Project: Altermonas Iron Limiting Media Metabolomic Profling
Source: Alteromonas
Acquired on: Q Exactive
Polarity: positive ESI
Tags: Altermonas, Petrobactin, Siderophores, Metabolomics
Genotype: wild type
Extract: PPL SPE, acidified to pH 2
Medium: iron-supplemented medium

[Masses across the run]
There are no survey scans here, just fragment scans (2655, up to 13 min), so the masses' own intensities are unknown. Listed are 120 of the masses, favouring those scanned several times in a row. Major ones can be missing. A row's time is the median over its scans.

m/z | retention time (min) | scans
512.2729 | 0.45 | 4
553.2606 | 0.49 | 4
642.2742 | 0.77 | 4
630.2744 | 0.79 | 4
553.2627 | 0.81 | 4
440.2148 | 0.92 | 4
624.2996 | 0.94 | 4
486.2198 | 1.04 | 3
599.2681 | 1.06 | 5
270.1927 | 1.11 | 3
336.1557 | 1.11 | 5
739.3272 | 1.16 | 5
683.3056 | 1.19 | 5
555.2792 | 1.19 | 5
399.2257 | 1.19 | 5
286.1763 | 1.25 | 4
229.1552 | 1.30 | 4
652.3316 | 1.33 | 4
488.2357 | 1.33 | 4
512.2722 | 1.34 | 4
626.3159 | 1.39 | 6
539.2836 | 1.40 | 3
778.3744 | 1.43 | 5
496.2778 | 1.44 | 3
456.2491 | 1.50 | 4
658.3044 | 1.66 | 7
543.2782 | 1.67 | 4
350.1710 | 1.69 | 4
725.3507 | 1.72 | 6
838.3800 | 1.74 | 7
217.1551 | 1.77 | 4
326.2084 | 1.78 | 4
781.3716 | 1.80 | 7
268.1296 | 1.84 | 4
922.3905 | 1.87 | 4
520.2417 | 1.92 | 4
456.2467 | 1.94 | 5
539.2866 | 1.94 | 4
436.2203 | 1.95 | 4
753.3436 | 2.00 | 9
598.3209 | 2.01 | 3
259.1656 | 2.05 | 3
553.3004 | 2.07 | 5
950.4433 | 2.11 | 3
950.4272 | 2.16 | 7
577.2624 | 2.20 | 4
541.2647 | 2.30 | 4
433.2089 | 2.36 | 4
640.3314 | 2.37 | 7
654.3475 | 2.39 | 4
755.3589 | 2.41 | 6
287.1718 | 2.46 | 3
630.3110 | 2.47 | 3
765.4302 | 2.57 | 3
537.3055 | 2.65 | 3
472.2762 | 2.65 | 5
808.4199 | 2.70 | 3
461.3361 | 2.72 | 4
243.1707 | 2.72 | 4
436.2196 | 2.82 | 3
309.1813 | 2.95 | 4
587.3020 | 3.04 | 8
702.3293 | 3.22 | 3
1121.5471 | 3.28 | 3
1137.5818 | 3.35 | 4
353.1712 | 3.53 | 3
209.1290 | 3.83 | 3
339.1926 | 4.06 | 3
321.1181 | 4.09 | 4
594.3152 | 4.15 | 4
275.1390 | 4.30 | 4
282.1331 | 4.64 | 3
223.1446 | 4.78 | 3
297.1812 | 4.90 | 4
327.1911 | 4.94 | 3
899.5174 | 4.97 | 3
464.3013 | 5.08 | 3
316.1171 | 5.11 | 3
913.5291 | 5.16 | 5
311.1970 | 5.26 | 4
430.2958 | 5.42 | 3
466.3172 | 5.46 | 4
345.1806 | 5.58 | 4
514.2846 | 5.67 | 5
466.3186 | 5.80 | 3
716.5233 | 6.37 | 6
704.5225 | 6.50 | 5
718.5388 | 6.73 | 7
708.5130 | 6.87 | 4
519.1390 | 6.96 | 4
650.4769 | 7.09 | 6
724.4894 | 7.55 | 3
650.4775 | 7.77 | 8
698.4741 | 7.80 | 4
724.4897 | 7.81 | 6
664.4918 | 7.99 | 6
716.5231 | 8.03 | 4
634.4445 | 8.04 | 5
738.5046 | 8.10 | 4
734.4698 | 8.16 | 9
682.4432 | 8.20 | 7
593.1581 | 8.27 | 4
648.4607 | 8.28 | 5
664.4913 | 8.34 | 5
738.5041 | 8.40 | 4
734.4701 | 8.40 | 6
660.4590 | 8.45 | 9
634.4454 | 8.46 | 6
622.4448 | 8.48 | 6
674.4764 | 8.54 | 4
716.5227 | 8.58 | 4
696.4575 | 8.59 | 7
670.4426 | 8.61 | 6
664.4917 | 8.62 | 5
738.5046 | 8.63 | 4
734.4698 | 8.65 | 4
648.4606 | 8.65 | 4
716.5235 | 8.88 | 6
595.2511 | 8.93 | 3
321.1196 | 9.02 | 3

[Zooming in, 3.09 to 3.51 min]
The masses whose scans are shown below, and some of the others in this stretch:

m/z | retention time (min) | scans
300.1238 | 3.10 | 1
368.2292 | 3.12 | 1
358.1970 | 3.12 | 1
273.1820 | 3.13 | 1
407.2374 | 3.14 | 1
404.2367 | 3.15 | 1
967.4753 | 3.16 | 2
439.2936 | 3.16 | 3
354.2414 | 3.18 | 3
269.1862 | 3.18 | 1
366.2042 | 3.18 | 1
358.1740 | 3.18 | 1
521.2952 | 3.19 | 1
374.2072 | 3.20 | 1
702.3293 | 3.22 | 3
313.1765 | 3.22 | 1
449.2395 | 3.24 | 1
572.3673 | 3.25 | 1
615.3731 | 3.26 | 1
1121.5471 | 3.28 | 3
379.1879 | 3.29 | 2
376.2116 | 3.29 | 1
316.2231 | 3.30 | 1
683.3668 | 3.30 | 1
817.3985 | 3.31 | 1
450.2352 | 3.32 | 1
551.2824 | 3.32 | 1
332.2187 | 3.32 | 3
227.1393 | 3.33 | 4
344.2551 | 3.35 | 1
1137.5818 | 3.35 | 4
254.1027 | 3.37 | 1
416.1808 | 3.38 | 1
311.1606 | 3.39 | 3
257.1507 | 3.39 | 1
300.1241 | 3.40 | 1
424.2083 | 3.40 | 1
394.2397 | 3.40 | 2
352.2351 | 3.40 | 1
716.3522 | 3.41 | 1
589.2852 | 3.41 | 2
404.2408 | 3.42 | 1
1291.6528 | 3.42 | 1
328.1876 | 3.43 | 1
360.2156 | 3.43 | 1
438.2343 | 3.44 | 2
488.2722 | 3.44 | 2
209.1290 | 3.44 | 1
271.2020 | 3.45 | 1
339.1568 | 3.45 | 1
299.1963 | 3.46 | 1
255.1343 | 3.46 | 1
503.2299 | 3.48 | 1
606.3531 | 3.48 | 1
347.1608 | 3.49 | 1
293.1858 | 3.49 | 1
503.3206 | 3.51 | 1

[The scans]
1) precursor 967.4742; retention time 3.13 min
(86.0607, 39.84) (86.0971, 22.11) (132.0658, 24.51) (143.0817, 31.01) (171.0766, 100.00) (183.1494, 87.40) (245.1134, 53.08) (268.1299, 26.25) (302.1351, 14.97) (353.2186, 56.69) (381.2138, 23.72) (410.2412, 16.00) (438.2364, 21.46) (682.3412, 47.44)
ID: Fragments with one fitting formula: 171.0766 C7H11N2O3+, 143.0817 C6H11N2O2+, 132.0658 C5H10NO3+, 86.0971 C5H12N+, 86.0607 C4H8NO+.

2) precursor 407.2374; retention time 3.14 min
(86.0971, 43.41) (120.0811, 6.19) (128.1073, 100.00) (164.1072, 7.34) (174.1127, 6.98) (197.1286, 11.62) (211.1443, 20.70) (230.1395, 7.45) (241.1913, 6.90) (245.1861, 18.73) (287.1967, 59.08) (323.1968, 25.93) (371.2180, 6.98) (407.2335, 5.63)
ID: Ion formula probably C18H35N2O8+. A better scan would help confirm this.
Peak assignments: 86.0971 = C5H12N+ | 120.0811 = C8H10N+ | 128.1073 = C7H14NO+ | 164.1072 = C10H14NO+ | 174.1127 = C8H16NO3+ | 197.1286 = C10H17N2O2+ | 211.1443 = C11H19N2O2+ | 230.1395 = C11H20NO4+ | 241.1913 = C13H25N2O2+ | 245.1861 = C12H25N2O3+ | 287.1967 = C14H27N2O4+ | 323.1968 = C17H27N2O4+ | 371.2180 = C18H31N2O6+

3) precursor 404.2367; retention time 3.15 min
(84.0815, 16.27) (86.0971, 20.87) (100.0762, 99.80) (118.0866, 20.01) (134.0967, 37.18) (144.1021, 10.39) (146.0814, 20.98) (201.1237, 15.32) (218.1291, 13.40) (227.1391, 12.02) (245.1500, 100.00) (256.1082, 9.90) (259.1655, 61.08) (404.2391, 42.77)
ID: Fragments with one fitting formula: 146.0814 C6H12NO3+, 144.1021 C7H14NO2+, 134.0967 C9H12N+, 118.0866 C5H12NO2+, 100.0762 C5H10NO+, 86.0971 C5H12N+, 84.0815 C5H10N+.

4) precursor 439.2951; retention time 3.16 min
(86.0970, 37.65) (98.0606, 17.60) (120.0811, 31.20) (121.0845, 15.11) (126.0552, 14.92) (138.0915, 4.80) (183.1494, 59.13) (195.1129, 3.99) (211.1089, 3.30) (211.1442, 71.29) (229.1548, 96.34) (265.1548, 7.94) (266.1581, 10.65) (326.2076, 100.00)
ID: Fragments with one fitting formula: 126.0552 C6H8NO2+, 120.0811 C8H10N+, 98.0606 C5H8NO+, 86.0970 C5H12N+.

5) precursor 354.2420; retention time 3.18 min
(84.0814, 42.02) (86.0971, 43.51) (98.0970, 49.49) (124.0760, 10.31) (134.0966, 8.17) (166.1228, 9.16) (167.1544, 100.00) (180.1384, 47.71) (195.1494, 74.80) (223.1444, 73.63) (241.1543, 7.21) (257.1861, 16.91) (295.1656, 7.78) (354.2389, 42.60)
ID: Fragments with one fitting formula: 167.1544 C10H19N2+, 134.0966 C9H12N+, 124.0760 C7H10NO+, 98.0970 C6H12N+, 86.0971 C5H12N+, 84.0814 C5H10N+.

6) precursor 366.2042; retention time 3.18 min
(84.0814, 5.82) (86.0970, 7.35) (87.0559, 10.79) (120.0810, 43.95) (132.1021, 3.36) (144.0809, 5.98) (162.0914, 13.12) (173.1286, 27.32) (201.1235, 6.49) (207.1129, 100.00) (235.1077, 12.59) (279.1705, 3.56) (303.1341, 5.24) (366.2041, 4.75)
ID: Likely formula C18H27N3O5 ([M+H]+, ion C18H28N3O5+).
Chance of each structure for C18H27N3O5 [M+H]+: Ser-Phe-Leu, CC(C)CC(NC(=O)C(Cc1ccccc1)NC(=O)C(N)CO)C(=O)O: 0.20 | Ser-Phe-Ile, CCC(C)C(NC(=O)C(Cc1ccccc1)NC(=O)C(N)CO)C(=O)O: 0.14 | not listed: 0.66
Peak assignments: 84.0814 = C5H10N+ | 86.0970 = C5H12N+ | 87.0559 = C3H7N2O+ | 120.0810 = C8H10N+ | 144.0809 = C10H10N+ | 162.0914 = C10H12NO+ | 173.1286 = C8H17N2O2+ | 201.1235 = C9H17N2O3+ | 207.1129 = C11H15N2O2+ | 235.1077 = C12H15N2O3+ | 303.1341 = C16H19N2O4+ | 366.2041 = C18H28N3O5+ precursor

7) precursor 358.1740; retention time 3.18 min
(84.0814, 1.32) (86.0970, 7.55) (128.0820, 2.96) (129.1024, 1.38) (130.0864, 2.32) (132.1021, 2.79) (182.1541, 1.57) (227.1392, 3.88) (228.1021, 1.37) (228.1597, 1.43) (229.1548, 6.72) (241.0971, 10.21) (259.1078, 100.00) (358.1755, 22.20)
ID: Fragments with one fitting formula: 86.0970 C5H12N+. Formula candidates: C17H25N3NaO4+, score 0.14.

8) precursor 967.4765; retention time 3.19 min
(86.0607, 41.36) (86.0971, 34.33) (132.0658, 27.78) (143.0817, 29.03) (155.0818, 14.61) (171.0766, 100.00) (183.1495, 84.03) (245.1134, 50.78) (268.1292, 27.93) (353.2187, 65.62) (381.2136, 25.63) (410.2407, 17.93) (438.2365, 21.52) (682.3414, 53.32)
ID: Fragments with one fitting formula: 171.0766 C7H11N2O3+, 155.0818 C7H11N2O2+, 143.0817 C6H11N2O2+, 132.0658 C5H10NO3+, 86.0971 C5H12N+, 86.0607 C4H8NO+.

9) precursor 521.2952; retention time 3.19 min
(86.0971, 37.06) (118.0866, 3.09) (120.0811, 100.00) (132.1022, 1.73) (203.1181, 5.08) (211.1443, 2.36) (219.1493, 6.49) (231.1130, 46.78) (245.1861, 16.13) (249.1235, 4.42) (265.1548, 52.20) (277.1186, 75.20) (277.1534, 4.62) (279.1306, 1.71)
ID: Fragments with one fitting formula: 120.0811 C8H10N+, 86.0971 C5H12N+.

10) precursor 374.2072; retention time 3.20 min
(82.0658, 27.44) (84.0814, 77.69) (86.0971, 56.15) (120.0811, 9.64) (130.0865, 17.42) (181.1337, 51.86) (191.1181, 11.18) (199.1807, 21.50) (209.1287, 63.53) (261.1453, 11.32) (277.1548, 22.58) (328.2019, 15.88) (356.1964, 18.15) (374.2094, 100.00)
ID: Likely formula C20H27N3O4 ([M+H]+, ion C20H28N3O4+). Class: Carboxylic acids and derivatives.
Chance of each structure for C20H27N3O4 [M+H]+: C#CCCC(=O)NCCCCC(N)C(=O)NC(Cc1ccccc1)C(=O)O (in silico): 0.15 | O=C(NC(Cc1ccccc1)C(=O)O)C1CCN(C(=O)C2CCCN2)CC1: 0.03 | not listed: 0.82
Peak assignments: 82.0658 = C5H8N+ | 84.0814 = C5H10N+ | 86.0971 = C5H12N+ | 120.0811 = C8H10N+ | 130.0865 = C6H12NO2+ | 181.1337 = C10H17N2O+ | 191.1181 = C11H15N2O+ | 199.1807 = C11H23N2O+ | 209.1287 = C11H17N2O2+ | 277.1548 = C15H21N2O3+ | 328.2019 = C19H26N3O2+ | 356.1964 = C20H26N3O3+ | 374.2094 = C20H28N3O4+ precursor

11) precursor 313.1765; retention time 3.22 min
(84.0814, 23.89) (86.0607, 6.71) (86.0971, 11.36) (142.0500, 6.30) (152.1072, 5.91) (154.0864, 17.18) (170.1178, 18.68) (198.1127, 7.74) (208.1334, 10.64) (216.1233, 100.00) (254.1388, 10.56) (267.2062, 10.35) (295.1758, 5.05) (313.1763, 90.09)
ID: Ion formula probably C15H25N2O5+. This ion alone may not settle the call.
Peak assignments: 84.0814 = C5H10N+ | 86.0607 = C4H8NO+ | 86.0971 = C5H12N+ | 142.0500 = C6H8NO3+ | 152.1072 = C9H14NO+ | 154.0864 = C8H12NO2+ | 170.1178 = C9H16NO2+ | 198.1127 = C10H16NO3+ | 208.1334 = C12H18NO2+ | 216.1233 = C10H18NO4+ | 254.1388 = C13H20NO4+ | 313.1763 = C15H25N2O5+ precursor

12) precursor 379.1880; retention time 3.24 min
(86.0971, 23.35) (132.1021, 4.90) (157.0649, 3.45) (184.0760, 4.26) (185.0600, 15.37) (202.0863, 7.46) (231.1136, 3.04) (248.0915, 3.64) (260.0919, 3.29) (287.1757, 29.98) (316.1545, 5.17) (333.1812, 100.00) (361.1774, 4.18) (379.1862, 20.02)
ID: Likely formula C19H26N2O6 ([M+H]+, ion C19H27N2O6+).
Peak assignments: 86.0971 = C5H12N+ | 132.1021 = C6H14NO2+ | 184.0760 = C12H10NO+ | 185.0600 = C12H9O2+ | 202.0863 = C12H12NO2+ | 287.1757 = C17H23N2O2+ | 316.1545 = C18H22NO4+ | 333.1812 = C18H25N2O4+ | 361.1774 = C19H25N2O5+ | 379.1862 = C19H27N2O6+ precursor

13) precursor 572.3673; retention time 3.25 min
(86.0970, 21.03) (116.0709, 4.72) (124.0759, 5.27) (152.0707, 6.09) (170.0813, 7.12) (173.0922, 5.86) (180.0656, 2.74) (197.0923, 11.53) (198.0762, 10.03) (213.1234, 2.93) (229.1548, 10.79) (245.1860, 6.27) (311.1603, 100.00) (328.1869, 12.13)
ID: Fragments with one fitting formula: 173.0922 C7H13N2O3+, 124.0759 C7H10NO+, 86.0970 C5H12N+. Formula candidates: C27H50N5O8+, score 0.10.

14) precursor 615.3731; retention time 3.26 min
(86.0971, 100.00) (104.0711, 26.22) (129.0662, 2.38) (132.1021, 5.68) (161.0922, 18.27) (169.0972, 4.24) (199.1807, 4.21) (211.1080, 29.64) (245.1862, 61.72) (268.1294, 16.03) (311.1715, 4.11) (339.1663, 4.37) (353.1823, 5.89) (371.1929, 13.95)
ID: Fragments with one fitting formula: 161.0922 C6H13N2O3+, 132.1021 C6H14NO2+, 104.0711 C4H10NO2+, 86.0971 C5H12N+. Formula candidates: C28H51N6O9+, score 0.08.

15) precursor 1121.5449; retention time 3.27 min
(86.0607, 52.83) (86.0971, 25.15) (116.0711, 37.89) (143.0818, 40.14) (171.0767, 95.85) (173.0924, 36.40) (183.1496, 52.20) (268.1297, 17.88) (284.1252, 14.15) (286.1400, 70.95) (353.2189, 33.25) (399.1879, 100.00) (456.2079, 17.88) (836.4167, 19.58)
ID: Fragments with one fitting formula: 173.0924 C7H13N2O3+, 171.0767 C7H11N2O3+, 143.0818 C6H11N2O2+, 116.0711 C5H10NO2+, 86.0971 C5H12N+, 86.0607 C4H8NO+.

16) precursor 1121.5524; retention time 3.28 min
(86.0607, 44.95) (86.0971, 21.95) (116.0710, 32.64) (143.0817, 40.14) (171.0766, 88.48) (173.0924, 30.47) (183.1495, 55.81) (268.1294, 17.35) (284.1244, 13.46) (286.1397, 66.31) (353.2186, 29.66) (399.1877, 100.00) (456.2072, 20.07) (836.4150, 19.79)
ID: Fragments with one fitting formula: 173.0924 C7H13N2O3+, 171.0766 C7H11N2O3+, 143.0817 C6H11N2O2+, 116.0710 C5H10NO2+, 86.0971 C5H12N+, 86.0607 C4H8NO+.

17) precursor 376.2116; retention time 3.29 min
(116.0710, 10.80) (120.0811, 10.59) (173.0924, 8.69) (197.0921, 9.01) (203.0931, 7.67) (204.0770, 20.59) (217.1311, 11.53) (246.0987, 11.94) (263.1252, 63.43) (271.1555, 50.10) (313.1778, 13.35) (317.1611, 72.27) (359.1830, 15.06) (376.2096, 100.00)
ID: Fragments with one fitting formula: 173.0924 C7H13N2O3+, 120.0811 C8H10N+, 116.0710 C5H10NO2+.

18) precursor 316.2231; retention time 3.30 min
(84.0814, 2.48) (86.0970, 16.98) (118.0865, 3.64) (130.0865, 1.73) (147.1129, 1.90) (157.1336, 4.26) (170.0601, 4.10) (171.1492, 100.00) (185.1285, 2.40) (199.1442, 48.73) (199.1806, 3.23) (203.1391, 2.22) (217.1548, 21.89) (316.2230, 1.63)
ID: Tentatively CC(C)C(N)C(=O)NC(C(=O)NC(C(=O)O)C(C)C)C(C)C or a related isomer (C15H29N3O4, [M+H]+).
Chance of each structure for C15H29N3O4 [M+H]+: CC(C)C(N)C(=O)NC(C(=O)NC(C(=O)O)C(C)C)C(C)C: 0.44 | not listed: 0.56
Peak assignments: 86.0970 = C5H12N+ | 157.1336 = C8H17N2O+ | 170.0601 = C11H8NO+ | 171.1492 = C9H19N2O+ | 199.1442 = C10H19N2O2+ | 217.1548 = C10H21N2O3+ | 316.2230 = C15H30N3O4+ precursor

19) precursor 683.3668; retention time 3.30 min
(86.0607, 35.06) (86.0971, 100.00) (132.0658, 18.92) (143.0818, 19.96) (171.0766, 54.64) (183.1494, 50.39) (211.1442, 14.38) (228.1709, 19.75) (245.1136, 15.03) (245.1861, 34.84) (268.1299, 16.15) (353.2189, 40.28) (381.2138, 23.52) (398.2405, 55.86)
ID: Fragments with one fitting formula: 171.0766 C7H11N2O3+, 143.0818 C6H11N2O2+, 132.0658 C5H10NO3+, 86.0971 C5H12N+, 86.0607 C4H8NO+.

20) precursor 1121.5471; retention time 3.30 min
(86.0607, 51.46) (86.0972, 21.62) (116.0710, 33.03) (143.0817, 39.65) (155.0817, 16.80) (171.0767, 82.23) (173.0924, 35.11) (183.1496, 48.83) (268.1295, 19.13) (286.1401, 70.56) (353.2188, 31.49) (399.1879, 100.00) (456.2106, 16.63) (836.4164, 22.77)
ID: Fragments with one fitting formula: 173.0924 C7H13N2O3+, 171.0767 C7H11N2O3+, 155.0817 C7H11N2O2+, 143.0817 C6H11N2O2+, 116.0710 C5H10NO2+, 86.0972 C5H12N+, 86.0607 C4H8NO+.

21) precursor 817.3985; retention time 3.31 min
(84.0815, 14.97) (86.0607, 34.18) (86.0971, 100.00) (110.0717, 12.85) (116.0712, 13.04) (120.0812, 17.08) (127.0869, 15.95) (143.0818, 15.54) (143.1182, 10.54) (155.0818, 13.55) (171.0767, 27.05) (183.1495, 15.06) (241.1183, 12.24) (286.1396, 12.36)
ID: Fragments with one fitting formula: 171.0767 C7H11N2O3+, 155.0818 C7H11N2O2+, 143.1182 C7H15N2O+, 143.0818 C6H11N2O2+, 127.0869 C6H11N2O+, 120.0812 C8H10N+, 116.0712 C5H10NO2+, 86.0971 C5H12N+, 86.0607 C4H8NO+, 84.0815 C5H10N+.

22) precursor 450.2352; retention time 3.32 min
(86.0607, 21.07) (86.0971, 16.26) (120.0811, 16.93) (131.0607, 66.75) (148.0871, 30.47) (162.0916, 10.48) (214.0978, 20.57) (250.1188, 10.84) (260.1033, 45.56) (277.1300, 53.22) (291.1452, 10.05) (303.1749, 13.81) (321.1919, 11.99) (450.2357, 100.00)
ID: Neutral losses: C5H7NO3 to 321.1919. Fragments with one fitting formula: 148.0871 C8H10N3+, 131.0607 C8H7N2+, 120.0811 C8H10N+, 86.0971 C5H12N+, 86.0607 C4H8NO+. Formula candidates: C21H32N5O6+, score 0.43.

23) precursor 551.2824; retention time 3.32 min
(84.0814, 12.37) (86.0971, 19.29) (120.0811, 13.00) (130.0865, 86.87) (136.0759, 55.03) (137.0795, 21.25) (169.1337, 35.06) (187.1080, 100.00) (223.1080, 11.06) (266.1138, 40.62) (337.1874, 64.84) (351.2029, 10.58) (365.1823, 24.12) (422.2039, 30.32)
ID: Fragments with one fitting formula: 136.0759 C8H10NO+, 130.0865 C6H12NO2+, 120.0811 C8H10N+, 86.0971 C5H12N+, 84.0814 C5H10N+.

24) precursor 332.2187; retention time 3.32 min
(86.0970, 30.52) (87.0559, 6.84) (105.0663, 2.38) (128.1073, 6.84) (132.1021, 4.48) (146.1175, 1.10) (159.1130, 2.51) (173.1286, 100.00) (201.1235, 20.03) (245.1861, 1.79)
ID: Likely formula C15H29N3O5 ([M+H]+, ion C15H30N3O5+).
Chance of each structure for C15H29N3O5 [M+H]+: Ser-Ile-Ile, CCC(C)C(NC(=O)C(NC(=O)C(N)CO)C(C)CC)C(=O)O: 0.16 | Ser-Ile-Leu, CCC(C)C(NC(=O)C(N)CO)C(=O)NC(CC(C)C)C(=O)O: 0.10 | Ser-Leu-Leu, CC(C)CC(NC(=O)C(CC(C)C)NC(=O)C(N)CO)C(=O)O: 0.04 | Ser-Leu-Ile, CCC(C)C(NC(=O)C(CC(C)C)NC(=O)C(N)CO)C(=O)O: 0.04 | not listed: 0.66
Peak assignments: 86.0970 = C5H12N+ | 87.0559 = C3H7N2O+ | 128.1073 = C7H14NO+ | 132.1021 = C6H14NO2+ | 173.1286 = C8H17N2O2+ | 201.1235 = C9H17N2O3+

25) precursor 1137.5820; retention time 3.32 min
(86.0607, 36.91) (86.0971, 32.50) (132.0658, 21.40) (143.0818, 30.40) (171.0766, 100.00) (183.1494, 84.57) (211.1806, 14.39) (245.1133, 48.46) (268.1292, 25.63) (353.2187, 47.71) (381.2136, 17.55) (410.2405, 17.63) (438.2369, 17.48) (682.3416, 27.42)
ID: Fragments with one fitting formula: 171.0766 C7H11N2O3+, 143.0818 C6H11N2O2+, 132.0658 C5H10NO3+, 86.0971 C5H12N+, 86.0607 C4H8NO+.

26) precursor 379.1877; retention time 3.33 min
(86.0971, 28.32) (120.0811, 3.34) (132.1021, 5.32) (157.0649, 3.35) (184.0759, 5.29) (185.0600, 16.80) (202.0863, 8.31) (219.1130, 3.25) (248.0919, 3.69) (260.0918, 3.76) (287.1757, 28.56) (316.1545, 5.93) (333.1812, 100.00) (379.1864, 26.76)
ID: Likely formula C19H26N2O6 ([M+H]+, ion C19H27N2O6+).
Peak assignments: 86.0971 = C5H12N+ | 132.1021 = C6H14NO2+ | 184.0759 = C12H10NO+ | 185.0600 = C12H9O2+ | 202.0863 = C12H12NO2+ | 287.1757 = C17H23N2O2+ | 316.1545 = C18H22NO4+ | 333.1812 = C18H25N2O4+ | 379.1864 = C19H27N2O6+ precursor

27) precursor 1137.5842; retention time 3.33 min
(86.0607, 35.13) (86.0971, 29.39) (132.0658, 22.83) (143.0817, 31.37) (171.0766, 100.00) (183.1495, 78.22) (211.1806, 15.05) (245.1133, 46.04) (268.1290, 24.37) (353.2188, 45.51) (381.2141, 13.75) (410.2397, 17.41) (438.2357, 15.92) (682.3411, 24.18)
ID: Fragments with one fitting formula: 171.0766 C7H11N2O3+, 143.0817 C6H11N2O2+, 132.0658 C5H10NO3+, 86.0971 C5H12N+, 86.0607 C4H8NO+.

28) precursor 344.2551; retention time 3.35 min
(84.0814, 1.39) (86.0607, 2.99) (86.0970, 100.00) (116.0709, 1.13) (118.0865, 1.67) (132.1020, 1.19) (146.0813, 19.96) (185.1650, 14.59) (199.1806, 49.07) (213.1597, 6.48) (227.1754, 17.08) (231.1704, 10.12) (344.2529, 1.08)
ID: Tentatively Val-Leu-Ile, CCC(C)C(NC(=O)C(CC(C)C)NC(=O)C(N)C(C)C)C(=O)O or a related isomer (C17H33N3O4, [M+H]+).
Peak assignments: 86.0970 = C5H12N+ | 146.0813 = C6H12NO3+ | 185.1650 = C10H21N2O+ | 199.1806 = C11H23N2O+ | 213.1597 = C11H21N2O2+ | 227.1754 = C12H23N2O2+ | 231.1704 = C11H23N2O3+ | 344.2529 = C17H34N3O4+ precursor

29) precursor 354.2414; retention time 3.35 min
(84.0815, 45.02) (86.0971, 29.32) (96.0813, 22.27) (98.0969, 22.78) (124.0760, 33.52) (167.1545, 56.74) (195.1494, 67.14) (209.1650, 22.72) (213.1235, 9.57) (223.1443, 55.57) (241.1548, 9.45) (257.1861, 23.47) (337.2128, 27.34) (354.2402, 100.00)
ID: Ion formula probably C18H32N3O4+.
Peak assignments: 84.0815 = C5H10N+ | 86.0971 = C5H12N+ | 96.0813 = C6H10N+ | 98.0969 = C6H12N+ | 124.0760 = C7H10NO+ | 167.1545 = C10H19N2+ | 195.1494 = C11H19N2O+ | 209.1650 = C12H21N2O+ | 213.1235 = C10H17N2O3+ | 223.1443 = C12H19N2O2+ | 241.1548 = C12H21N2O3+ | 257.1861 = C13H25N2O3+ | 337.2128 = C18H29N2O4+ | 354.2402 = C18H32N3O4+ precursor

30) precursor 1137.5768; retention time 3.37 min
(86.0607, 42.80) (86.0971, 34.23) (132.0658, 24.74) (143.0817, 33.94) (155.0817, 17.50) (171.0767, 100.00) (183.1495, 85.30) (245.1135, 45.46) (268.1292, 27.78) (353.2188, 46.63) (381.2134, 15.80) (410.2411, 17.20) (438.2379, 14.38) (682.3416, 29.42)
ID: Fragments with one fitting formula: 171.0767 C7H11N2O3+, 155.0817 C7H11N2O2+, 143.0817 C6H11N2O2+, 132.0658 C5H10NO3+, 86.0971 C5H12N+, 86.0607 C4H8NO+.

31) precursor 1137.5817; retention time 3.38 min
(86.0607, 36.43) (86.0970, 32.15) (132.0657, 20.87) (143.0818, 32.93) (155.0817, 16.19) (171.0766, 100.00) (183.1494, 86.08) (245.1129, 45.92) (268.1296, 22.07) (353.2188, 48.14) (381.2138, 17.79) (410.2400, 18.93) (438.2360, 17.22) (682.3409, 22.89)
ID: Fragments with one fitting formula: 171.0766 C7H11N2O3+, 155.0817 C7H11N2O2+, 143.0818 C6H11N2O2+, 132.0657 C5H10NO3+, 86.0970 C5H12N+, 86.0607 C4H8NO+.

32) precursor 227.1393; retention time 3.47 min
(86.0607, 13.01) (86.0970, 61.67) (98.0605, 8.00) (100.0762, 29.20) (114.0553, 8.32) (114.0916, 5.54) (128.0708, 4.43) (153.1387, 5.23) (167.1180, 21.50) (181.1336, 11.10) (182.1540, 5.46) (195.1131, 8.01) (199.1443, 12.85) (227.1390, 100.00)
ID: Likely formula C11H18N2O3 ([M+H]+, ion C11H19N2O3+).
Peak assignments: 86.0607 = C4H8NO+ | 86.0970 = C5H12N+ | 98.0605 = C5H8NO+ | 100.0762 = C5H10NO+ | 114.0553 = C5H8NO2+ | 114.0916 = C6H12NO+ | 128.0708 = C6H10NO2+ | 153.1387 = C9H17N2+ | 167.1180 = C9H15N2O+ | 181.1336 = C10H17N2O+ | 195.1131 = C10H15N2O2+ | 199.1443 = C10H19N2O2+ | 227.1390 = C11H19N2O3+ precursor

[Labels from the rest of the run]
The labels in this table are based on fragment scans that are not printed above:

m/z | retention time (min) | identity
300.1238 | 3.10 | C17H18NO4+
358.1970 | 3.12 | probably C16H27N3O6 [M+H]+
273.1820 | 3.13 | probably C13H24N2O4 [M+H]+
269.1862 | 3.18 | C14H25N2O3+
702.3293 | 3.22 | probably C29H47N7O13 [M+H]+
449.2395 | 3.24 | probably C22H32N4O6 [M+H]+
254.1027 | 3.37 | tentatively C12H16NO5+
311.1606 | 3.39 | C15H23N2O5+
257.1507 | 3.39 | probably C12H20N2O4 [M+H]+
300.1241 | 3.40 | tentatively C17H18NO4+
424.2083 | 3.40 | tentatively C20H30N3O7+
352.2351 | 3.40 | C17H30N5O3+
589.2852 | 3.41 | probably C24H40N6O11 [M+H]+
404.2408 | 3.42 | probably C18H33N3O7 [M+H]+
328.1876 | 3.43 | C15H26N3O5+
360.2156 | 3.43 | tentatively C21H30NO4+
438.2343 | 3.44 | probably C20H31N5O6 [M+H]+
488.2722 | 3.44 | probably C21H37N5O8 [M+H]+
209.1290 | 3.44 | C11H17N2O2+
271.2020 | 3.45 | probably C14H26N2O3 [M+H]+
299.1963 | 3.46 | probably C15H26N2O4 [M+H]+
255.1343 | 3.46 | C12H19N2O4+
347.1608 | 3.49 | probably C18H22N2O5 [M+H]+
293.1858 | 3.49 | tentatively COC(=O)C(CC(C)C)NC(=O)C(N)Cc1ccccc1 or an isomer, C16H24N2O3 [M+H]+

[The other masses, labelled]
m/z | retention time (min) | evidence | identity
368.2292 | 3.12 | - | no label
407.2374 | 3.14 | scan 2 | tentatively C18H35N2O8+
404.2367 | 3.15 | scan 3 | no label
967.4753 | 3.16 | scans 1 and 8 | no label
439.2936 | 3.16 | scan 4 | no label
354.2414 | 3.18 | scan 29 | tentatively C18H32N3O4+
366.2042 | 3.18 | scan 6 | probably C18H27N3O5 [M+H]+
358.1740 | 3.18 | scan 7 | no label
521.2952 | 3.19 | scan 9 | no label
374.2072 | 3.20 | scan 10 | probably C20H27N3O4 [M+H]+
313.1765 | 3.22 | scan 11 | tentatively C15H25N2O5+
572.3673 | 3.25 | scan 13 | no label
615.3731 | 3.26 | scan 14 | no label
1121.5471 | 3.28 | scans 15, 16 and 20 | no label
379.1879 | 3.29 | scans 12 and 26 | probably C19H26N2O6 [M+H]+
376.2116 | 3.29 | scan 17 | no label
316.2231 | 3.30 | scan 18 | tentatively CC(C)C(N)C(=O)NC(C(=O)NC(C(=O)O)C(C)C)C(C)C or an isomer, C15H29N3O4 [M+H]+
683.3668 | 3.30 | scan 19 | no label
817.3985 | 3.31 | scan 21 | no label
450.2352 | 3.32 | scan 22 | no label
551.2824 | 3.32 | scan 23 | no label
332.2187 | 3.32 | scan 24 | probably C15H29N3O5 [M+H]+
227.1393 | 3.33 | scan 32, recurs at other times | probably C11H18N2O3 [M+H]+ (perhaps background, or a peak's tail)
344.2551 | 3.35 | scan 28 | tentatively Val-Leu-Ile or an isomer, C17H33N3O4 [M+H]+
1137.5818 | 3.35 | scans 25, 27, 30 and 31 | no label
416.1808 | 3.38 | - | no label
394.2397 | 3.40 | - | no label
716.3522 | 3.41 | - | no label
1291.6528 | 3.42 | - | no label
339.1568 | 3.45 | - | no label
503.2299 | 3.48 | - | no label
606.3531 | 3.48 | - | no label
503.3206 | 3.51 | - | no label